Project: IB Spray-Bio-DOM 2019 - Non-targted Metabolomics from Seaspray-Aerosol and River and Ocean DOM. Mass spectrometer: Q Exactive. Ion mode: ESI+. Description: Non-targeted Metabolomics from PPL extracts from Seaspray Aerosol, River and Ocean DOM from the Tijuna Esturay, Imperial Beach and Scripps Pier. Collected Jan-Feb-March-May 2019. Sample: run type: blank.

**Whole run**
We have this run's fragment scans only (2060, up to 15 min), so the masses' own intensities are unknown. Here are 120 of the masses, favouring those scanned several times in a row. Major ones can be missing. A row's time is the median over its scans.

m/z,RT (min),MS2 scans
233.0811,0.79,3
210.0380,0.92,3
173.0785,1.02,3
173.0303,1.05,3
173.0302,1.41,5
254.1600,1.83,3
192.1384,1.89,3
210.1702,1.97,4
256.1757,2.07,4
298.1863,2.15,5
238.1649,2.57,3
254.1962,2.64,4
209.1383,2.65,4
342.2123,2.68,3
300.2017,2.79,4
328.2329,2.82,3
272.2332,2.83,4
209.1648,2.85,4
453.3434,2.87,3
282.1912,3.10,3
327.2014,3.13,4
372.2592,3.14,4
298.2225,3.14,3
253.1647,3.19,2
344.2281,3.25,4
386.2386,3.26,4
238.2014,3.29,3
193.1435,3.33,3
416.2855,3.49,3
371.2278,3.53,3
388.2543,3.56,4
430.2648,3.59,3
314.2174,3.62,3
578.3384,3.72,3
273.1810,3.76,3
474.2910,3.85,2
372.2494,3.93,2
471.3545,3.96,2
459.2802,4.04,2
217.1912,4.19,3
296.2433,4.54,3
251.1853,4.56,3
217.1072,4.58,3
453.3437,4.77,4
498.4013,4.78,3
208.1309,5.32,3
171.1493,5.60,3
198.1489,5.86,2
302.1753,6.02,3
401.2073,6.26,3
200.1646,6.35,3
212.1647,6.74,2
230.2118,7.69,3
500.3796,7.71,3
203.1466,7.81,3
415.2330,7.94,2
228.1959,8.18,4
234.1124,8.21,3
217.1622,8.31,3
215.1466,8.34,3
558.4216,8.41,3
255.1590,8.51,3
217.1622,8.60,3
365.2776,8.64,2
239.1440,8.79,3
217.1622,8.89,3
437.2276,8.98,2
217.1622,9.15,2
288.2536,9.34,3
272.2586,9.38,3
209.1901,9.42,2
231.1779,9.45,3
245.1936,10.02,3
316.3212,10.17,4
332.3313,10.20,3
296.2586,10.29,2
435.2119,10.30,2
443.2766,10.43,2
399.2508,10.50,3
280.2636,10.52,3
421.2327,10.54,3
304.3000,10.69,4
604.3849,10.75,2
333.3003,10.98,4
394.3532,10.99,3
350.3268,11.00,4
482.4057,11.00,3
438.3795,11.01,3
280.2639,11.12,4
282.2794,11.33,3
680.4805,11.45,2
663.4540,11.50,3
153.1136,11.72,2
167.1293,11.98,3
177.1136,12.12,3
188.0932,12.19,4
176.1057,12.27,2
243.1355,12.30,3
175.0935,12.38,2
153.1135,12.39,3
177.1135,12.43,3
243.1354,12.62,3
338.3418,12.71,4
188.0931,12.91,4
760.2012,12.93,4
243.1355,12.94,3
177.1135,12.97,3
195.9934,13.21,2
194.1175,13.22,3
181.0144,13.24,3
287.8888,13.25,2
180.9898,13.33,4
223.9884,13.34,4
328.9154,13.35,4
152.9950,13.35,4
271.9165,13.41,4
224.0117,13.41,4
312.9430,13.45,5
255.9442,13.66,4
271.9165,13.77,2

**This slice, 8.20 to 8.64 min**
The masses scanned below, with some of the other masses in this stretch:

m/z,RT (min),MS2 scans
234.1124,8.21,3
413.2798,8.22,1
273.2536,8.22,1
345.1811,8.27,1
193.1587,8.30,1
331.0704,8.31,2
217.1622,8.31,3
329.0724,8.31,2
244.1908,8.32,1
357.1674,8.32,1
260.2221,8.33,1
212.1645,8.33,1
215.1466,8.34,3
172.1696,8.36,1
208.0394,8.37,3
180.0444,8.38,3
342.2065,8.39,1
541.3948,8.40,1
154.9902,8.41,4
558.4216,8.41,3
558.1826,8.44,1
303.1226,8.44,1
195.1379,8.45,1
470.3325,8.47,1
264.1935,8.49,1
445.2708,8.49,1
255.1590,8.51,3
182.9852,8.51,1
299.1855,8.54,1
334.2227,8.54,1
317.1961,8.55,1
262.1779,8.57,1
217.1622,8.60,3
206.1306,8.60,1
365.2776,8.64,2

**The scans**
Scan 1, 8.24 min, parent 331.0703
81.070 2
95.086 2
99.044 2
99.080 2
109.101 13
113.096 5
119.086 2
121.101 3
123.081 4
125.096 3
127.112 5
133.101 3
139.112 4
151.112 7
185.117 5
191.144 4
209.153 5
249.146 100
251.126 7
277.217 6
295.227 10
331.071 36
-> Low-mass fragments fit 151.112 C10H15O+, 127.112 C8H15O+, 113.096 C7H13O+, 109.101 C8H13+.

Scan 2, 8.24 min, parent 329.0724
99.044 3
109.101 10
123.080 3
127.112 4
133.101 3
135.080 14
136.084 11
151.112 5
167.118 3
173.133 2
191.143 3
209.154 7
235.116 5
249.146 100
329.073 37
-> Low-mass fragments fit 109.101 C8H13+.

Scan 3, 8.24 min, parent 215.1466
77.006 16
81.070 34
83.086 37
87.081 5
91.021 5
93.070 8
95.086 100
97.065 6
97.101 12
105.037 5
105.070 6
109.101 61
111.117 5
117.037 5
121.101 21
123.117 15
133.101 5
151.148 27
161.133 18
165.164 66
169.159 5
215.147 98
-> C12H23OS+; most likely C12H22OS as [M+H]+. No structure assigned.
Fragment ions:
- 77.006 C2H5OS+
- 81.070 C6H9+
- 83.086 C6H11+
- 87.081 C5H11O+
- 91.021 C3H7OS+
- 93.070 C7H9+
- 95.086 C7H11+
- 97.065 C6H9O+
- 97.101 C7H13+
- 105.037 C4H9OS+
- 105.070 C8H9+
- 109.101 C8H13+
- 111.117 C8H15+
- 117.037 C5H9OS+ (C7H14 lost)
- 121.101 C9H13+
- 123.117 C9H15+ (C3H8OS lost)
- 133.101 C10H13+
- 151.148 C11H19+ (CH4OS lost)
- 161.133 C12H17+
- 165.164 C12H21+ (H2OS lost)
- 169.159 C11H21O+ (CH2S lost)
- 215.147 C12H23OS+ (precursor)

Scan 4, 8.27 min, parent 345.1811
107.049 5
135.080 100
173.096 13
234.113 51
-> The ion is C19H25N2O4+.
Fragment ions:
- 107.049 C7H7O+
- 135.080 C9H11O+
- 173.096 C12H13O+
- 234.113 C13H16NO3+

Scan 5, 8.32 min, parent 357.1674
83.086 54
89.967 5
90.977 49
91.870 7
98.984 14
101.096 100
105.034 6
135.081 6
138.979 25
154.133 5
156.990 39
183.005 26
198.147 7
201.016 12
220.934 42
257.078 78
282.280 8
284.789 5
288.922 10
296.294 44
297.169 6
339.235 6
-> The ion is C19H26NaO5+. This ion alone may not settle the call.
Fragment ions:
- 83.086 C6H11+
- 101.096 C6H13O+
- 105.034 C7H5O+
- 135.081 C9H11O+
- 201.016 C9H6NaO4+
- 257.078 C13H14NaO4+

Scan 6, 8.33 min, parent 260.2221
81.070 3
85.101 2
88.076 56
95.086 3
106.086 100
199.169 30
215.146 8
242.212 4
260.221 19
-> [M+H]+ of C14H29NO3, probably N,N-bis(2-hydroxyethyl)decanamide, CCCCCCCCCC(=O)N(CCO)CCO.
Candidates for C14H29NO3 [M+H]+, with the chance of each:
- N,N-bis(2-hydroxyethyl)decanamide, CCCCCCCCCC(=O)N(CCO)CCO (0.77)
- something else (0.23)
Fragment ions:
- 88.076 C4H10NO+
- 106.086 C4H12NO2+ (*N(CCO)CCO)
- 199.169 C12H23O2+ (C2H7NO lost)
- 242.212 C14H28NO2+ (H2O lost)
- 260.221 C14H30NO3+ (precursor)

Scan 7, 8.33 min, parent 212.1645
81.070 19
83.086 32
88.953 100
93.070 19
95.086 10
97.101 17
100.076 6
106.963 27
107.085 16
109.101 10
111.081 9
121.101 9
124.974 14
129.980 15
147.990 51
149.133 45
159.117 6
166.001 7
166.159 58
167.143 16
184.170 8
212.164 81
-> The ion is C12H22NO2+.
Candidates, with the chance of each:
- azacyclotridecane-2,13-dione, O=C1CCCCCCCCCCC(=O)N1 as [M+H]+ (0.16)
- 12-amino-12-oxododecanoic acid, NC(=O)CCCCCCCCCCC(=O)O as [M+H-H2O]+ (in silico) (0.09)
- something else (0.75)
Fragment ions:
- 81.070 C6H9+
- 83.086 C6H11+
- 93.070 C7H9+
- 95.086 C7H11+
- 97.101 C7H13+
- 100.076 C5H10NO+
- 107.085 C8H11+
- 109.101 C8H13+
- 111.081 C7H11O+
- 121.101 C9H13+ (C3H9NO2 lost)
- 149.133 C11H17+ (CH5NO2 lost)
- 159.117 C12H15+ (2 H2O + NH3 lost)
- 166.159 C11H20N+ (CH2O2 lost)
- 167.143 C11H19O+ (CH3NO lost)
- 184.170 C11H22NO+ (CO lost)
- 212.164 C12H22NO2+ (precursor)

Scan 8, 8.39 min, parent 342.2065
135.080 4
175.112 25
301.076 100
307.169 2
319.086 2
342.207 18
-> The ion is C21H28NO3+. A better scan would help confirm this. Some main peaks are unassigned, so the spectrum may be mixed.

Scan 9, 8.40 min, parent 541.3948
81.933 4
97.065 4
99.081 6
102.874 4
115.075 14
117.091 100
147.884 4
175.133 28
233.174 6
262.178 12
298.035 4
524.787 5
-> [M+H]+ of C27H56O10; best candidate, uncertain: PPG (9), CC(O)COC(C)COC(C)COC(C)COC(C)COC(C)COC(C)COC(C)COC(C)CO.
Candidates for C27H56O10 [M+H]+, with the chance of each:
- PPG (9), CC(O)COC(C)COC(C)COC(C)COC(C)COC(C)COC(C)COC(C)COC(C)CO (0.66)
- something else (0.34)
Fragment ions:
- 97.065 C6H9O+
- 99.081 C6H11O+
- 115.075 C6H11O2+
- 117.091 C6H13O2+
- 175.133 C9H19O3+
- 233.174 C12H25O4+

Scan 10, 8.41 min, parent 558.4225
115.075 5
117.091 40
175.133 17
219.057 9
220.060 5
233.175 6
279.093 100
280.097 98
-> Elutes with scan 9, and together they fit one molecule, C27H56O10, as [M+H]+ there and [M+NH4]+ here. The ion is then C27H60NO10+.

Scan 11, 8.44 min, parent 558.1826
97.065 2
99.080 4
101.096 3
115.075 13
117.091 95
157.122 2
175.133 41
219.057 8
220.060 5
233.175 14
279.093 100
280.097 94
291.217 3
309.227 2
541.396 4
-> Low-mass fragments fit 117.091 C6H13O2+, 115.075 C6H11O2+.

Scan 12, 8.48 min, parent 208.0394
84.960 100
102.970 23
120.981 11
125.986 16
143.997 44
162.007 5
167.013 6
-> Reads as calcium adduct ion (CaC7H10N3O2+).

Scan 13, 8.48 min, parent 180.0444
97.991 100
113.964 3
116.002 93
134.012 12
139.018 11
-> Reads as calcium adduct ion (CaC6H10N3O+).

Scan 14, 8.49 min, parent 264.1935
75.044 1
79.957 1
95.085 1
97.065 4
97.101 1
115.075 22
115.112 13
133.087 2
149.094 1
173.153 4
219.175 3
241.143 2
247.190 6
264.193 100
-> The ion is C14H27NNaO2+. This ion alone may not settle the call.
Fragment ions:
- 75.044 C3H7O2+
- 95.085 C7H11+
- 97.065 C6H9O+
- 97.101 C7H13+
- 115.075 C6H11O2+
- 115.112 C7H15O+
- 149.094 C8H14NaO+
- 173.153 C10H21O2+ (C4H6NNa lost)
- 264.193 C14H27NNaO2+ (precursor)

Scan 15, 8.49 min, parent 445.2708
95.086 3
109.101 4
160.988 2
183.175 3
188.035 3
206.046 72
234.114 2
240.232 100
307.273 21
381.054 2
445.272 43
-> [M+Na]+ of C20H42N2O5S; probably CCCCCCCCCCCC(=O)NCCC[N+](C)(C)CC(O)CS(=O)(=O)[O-] or a near isomer.
Fragment ions:
- 240.232 C15H30NO+
- 307.273 C17H36N2NaO+
- 445.272 C20H42N2NaO5S+ (precursor)

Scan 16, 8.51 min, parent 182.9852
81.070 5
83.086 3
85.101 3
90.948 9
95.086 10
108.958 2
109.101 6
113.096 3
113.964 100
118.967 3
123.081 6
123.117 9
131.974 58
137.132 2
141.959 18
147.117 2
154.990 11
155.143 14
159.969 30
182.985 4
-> Reads as iron adduct ion (FeC5H7N2O2+). A better scan would help confirm this.

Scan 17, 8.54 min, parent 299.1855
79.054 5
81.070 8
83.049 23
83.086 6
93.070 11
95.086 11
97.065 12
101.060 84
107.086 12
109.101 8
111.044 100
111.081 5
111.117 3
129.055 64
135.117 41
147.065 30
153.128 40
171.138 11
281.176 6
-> The ion is C16H27O5+.
Fragment ions:
- 79.054 C6H7+
- 81.070 C6H9+
- 83.049 C5H7O+
- 83.086 C6H11+
- 93.070 C7H9+
- 95.086 C7H11+
- 97.065 C6H9O+
- 101.060 C5H9O2+
- 107.086 C8H11+
- 109.101 C8H13+
- 111.044 C6H7O2+
- 111.081 C7H11O+
- 129.055 C6H9O3+
- 135.117 C10H15+
- 147.065 C6H11O4+
- 153.128 C10H17O+
- 171.138 C10H19O2+

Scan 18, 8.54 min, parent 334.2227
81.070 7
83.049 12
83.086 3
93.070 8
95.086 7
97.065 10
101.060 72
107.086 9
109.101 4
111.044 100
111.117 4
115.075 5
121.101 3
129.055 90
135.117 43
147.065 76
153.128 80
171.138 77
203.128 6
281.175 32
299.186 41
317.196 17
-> C16H32NO6+; most likely C16H28O6 as [M+NH4]+. No structure assigned.
Candidates for C16H28O6 [M+NH4]+, with the chance of each:
- O=C(O)CCCCCCCCCOC(=O)CCCCC(=O)O (in silico) (0.17)
- something else (0.83)
Fragment ions:
- 81.070 C6H9+
- 83.049 C5H7O+
- 93.070 C7H9+
- 95.086 C7H11+
- 97.065 C6H9O+
- 101.060 C5H9O2+
- 107.086 C8H11+
- 111.044 C6H7O2+
- 115.075 C6H11O2+
- 129.055 C6H9O3+
- 135.117 C10H15+
- 147.065 C6H11O4+
- 153.128 C10H17O+
- 171.138 C10H19O2+
- 203.128 C10H19O4+
- 281.175 C16H25O4+ (2 H2O + NH3 lost)
- 299.186 C16H27O5+ (H2O + NH3 lost)
- 317.196 C16H29O6+ (NH3 lost)

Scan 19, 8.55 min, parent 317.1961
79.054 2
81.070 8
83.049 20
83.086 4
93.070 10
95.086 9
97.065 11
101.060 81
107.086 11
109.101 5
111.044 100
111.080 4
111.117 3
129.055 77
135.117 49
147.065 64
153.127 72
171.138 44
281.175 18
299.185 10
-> Elutes with scan 18, and together they fit one molecule, C16H28O6, as [M+NH4]+ there and [M+H]+ here. So this ion is probably C16H29O6+.
Fragment ions:
- 79.054 C6H7+
- 81.070 C6H9+
- 83.049 C5H7O+
- 83.086 C6H11+
- 93.070 C7H9+
- 95.086 C7H11+
- 97.065 C6H9O+
- 101.060 C5H9O2+
- 107.086 C8H11+
- 109.101 C8H13+
- 129.055 C6H9O3+
- 135.117 C10H15+
- 147.065 C6H11O4+
- 153.127 C10H17O+
- 281.175 C16H25O4+ (2 H2O lost)
- 299.185 C16H27O5+ (H2O lost)

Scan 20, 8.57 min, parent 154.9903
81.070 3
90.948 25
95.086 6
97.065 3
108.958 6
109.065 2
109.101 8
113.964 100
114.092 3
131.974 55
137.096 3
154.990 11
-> Reads as iron adduct ion (FeC4H7N2O+).

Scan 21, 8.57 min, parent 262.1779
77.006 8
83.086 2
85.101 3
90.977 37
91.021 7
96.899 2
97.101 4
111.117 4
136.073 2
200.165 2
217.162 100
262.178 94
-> The ion is C14H25NNaO2+. This ion alone may not settle the call. Some main peaks are unassigned, so the spectrum may be mixed.

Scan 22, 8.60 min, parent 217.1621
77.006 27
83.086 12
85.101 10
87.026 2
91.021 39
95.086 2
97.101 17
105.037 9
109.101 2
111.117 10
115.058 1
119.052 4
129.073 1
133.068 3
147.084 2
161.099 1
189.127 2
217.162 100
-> C12H25OS+; most likely C12H24OS as [M+H]+. No structure assigned.
Fragment ions:
- 77.006 C2H5OS+
- 83.086 C6H11+
- 85.101 C6H13+
- 87.026 C4H7S+
- 91.021 C3H7OS+
- 95.086 C7H11+
- 97.101 C7H13+
- 105.037 C4H9OS+
- 109.101 C8H13+
- 111.117 C8H15+
- 119.052 C5H11OS+ (C7H14 lost)
- 133.068 C6H13OS+ (C6H12 lost)
- 147.084 C7H15OS+ (C5H10 lost)
- 217.162 C12H25OS+ (precursor)

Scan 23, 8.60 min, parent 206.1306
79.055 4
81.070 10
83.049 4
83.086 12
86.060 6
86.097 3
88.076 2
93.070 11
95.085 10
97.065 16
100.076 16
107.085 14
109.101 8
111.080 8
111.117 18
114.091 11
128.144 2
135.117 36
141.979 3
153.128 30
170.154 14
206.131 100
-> Ion formula probably C10H21ClNO+.
Fragment ions:
- 79.055 C6H7+
- 81.070 C6H9+
- 83.049 C5H7O+
- 83.086 C6H11+
- 86.060 C4H8NO+
- 86.097 C5H12N+
- 88.076 C4H10NO+
- 93.070 C7H9+
- 95.085 C7H11+
- 97.065 C6H9O+
- 100.076 C5H10NO+
- 107.085 C8H11+
- 109.101 C8H13+
- 111.080 C7H11O+
- 111.117 C8H15+ (C2H6ClNO lost)
- 114.091 C6H12NO+ (C4H9Cl lost)
- 128.144 C8H18N+ (C2H3ClO lost)
- 170.154 C10H20NO+ (HCl lost)
- 206.131 C10H21ClNO+ (precursor)

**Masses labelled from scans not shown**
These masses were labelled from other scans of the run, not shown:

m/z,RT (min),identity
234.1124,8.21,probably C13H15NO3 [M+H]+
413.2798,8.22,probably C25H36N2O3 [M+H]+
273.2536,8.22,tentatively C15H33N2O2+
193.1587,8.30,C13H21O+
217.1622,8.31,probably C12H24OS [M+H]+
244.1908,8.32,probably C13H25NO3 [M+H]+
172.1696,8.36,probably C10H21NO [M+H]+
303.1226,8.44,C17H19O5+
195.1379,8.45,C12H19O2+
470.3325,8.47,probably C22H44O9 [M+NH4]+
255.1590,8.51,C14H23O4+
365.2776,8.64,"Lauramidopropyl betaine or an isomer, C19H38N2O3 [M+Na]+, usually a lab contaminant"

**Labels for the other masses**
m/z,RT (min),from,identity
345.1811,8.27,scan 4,C19H25N2O4+
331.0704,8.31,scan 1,not assigned
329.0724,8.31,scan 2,not assigned
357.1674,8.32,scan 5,probably C19H26NaO5+
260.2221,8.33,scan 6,"likely N,N-bis(2-hydroxyethyl)decanamide, C14H29NO3 [M+H]+, usually a lab contaminant"
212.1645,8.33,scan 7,C12H22NO2+
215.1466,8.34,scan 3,probably C12H22OS [M+H]+
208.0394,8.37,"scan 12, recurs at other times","probably a calcium adduct ion (perhaps background, or a peak's tail)"
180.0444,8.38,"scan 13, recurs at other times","probably a calcium adduct ion (perhaps background, or a peak's tail)"
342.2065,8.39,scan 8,probably C21H28NO3+ (the spectrum may be mixed)
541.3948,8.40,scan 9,"tentatively PPG (9), C27H56O10 [M+H]+, usually a lab contaminant"
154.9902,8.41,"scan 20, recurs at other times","probably an iron adduct ion (perhaps background, or a peak's tail)"
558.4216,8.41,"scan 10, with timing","probably [M+NH4]+ of the molecule that gives 541.3948 (tentatively PPG (9)), usually a lab contaminant"
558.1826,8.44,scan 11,not assigned
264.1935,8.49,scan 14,probably C14H27NNaO2+
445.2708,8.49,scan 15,"likely CCCCCCCCCCCC(=O)NCCC[N+](C)(C)CC(O)CS(=O)(=O)[O-] or an isomer, C20H42N2O5S [M+Na]+, usually a lab contaminant"
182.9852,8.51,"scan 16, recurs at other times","probably an iron adduct ion (perhaps background, or a peak's tail)"
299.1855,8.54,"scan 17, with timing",probably [M+H-H2O]+ of the molecule that gives 317.1961 (C16H28O6)
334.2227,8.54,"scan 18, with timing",probably [M+NH4]+ of the molecule that gives 317.1961 (C16H28O6)
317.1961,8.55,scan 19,probably C16H28O6 [M+H]+
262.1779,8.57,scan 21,probably C14H25NNaO2+ (the spectrum may be mixed)
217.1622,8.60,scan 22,probably C12H24OS [M+H]+
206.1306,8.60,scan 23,tentatively C10H21ClNO+

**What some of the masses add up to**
- At 8.40 min, 2 masses probably come from one molecule, tentatively PPG (9) (C27H56O10), usually a lab contaminant: 541.3948 [M+H]+ and 558.4216 [M+NH4]+.
- At 8.55 min, 3 masses probably come from one molecule, C16H28O6: 317.1961 [M+H]+, 334.2227 [M+NH4]+ and 299.1855 [M+H-H2O]+.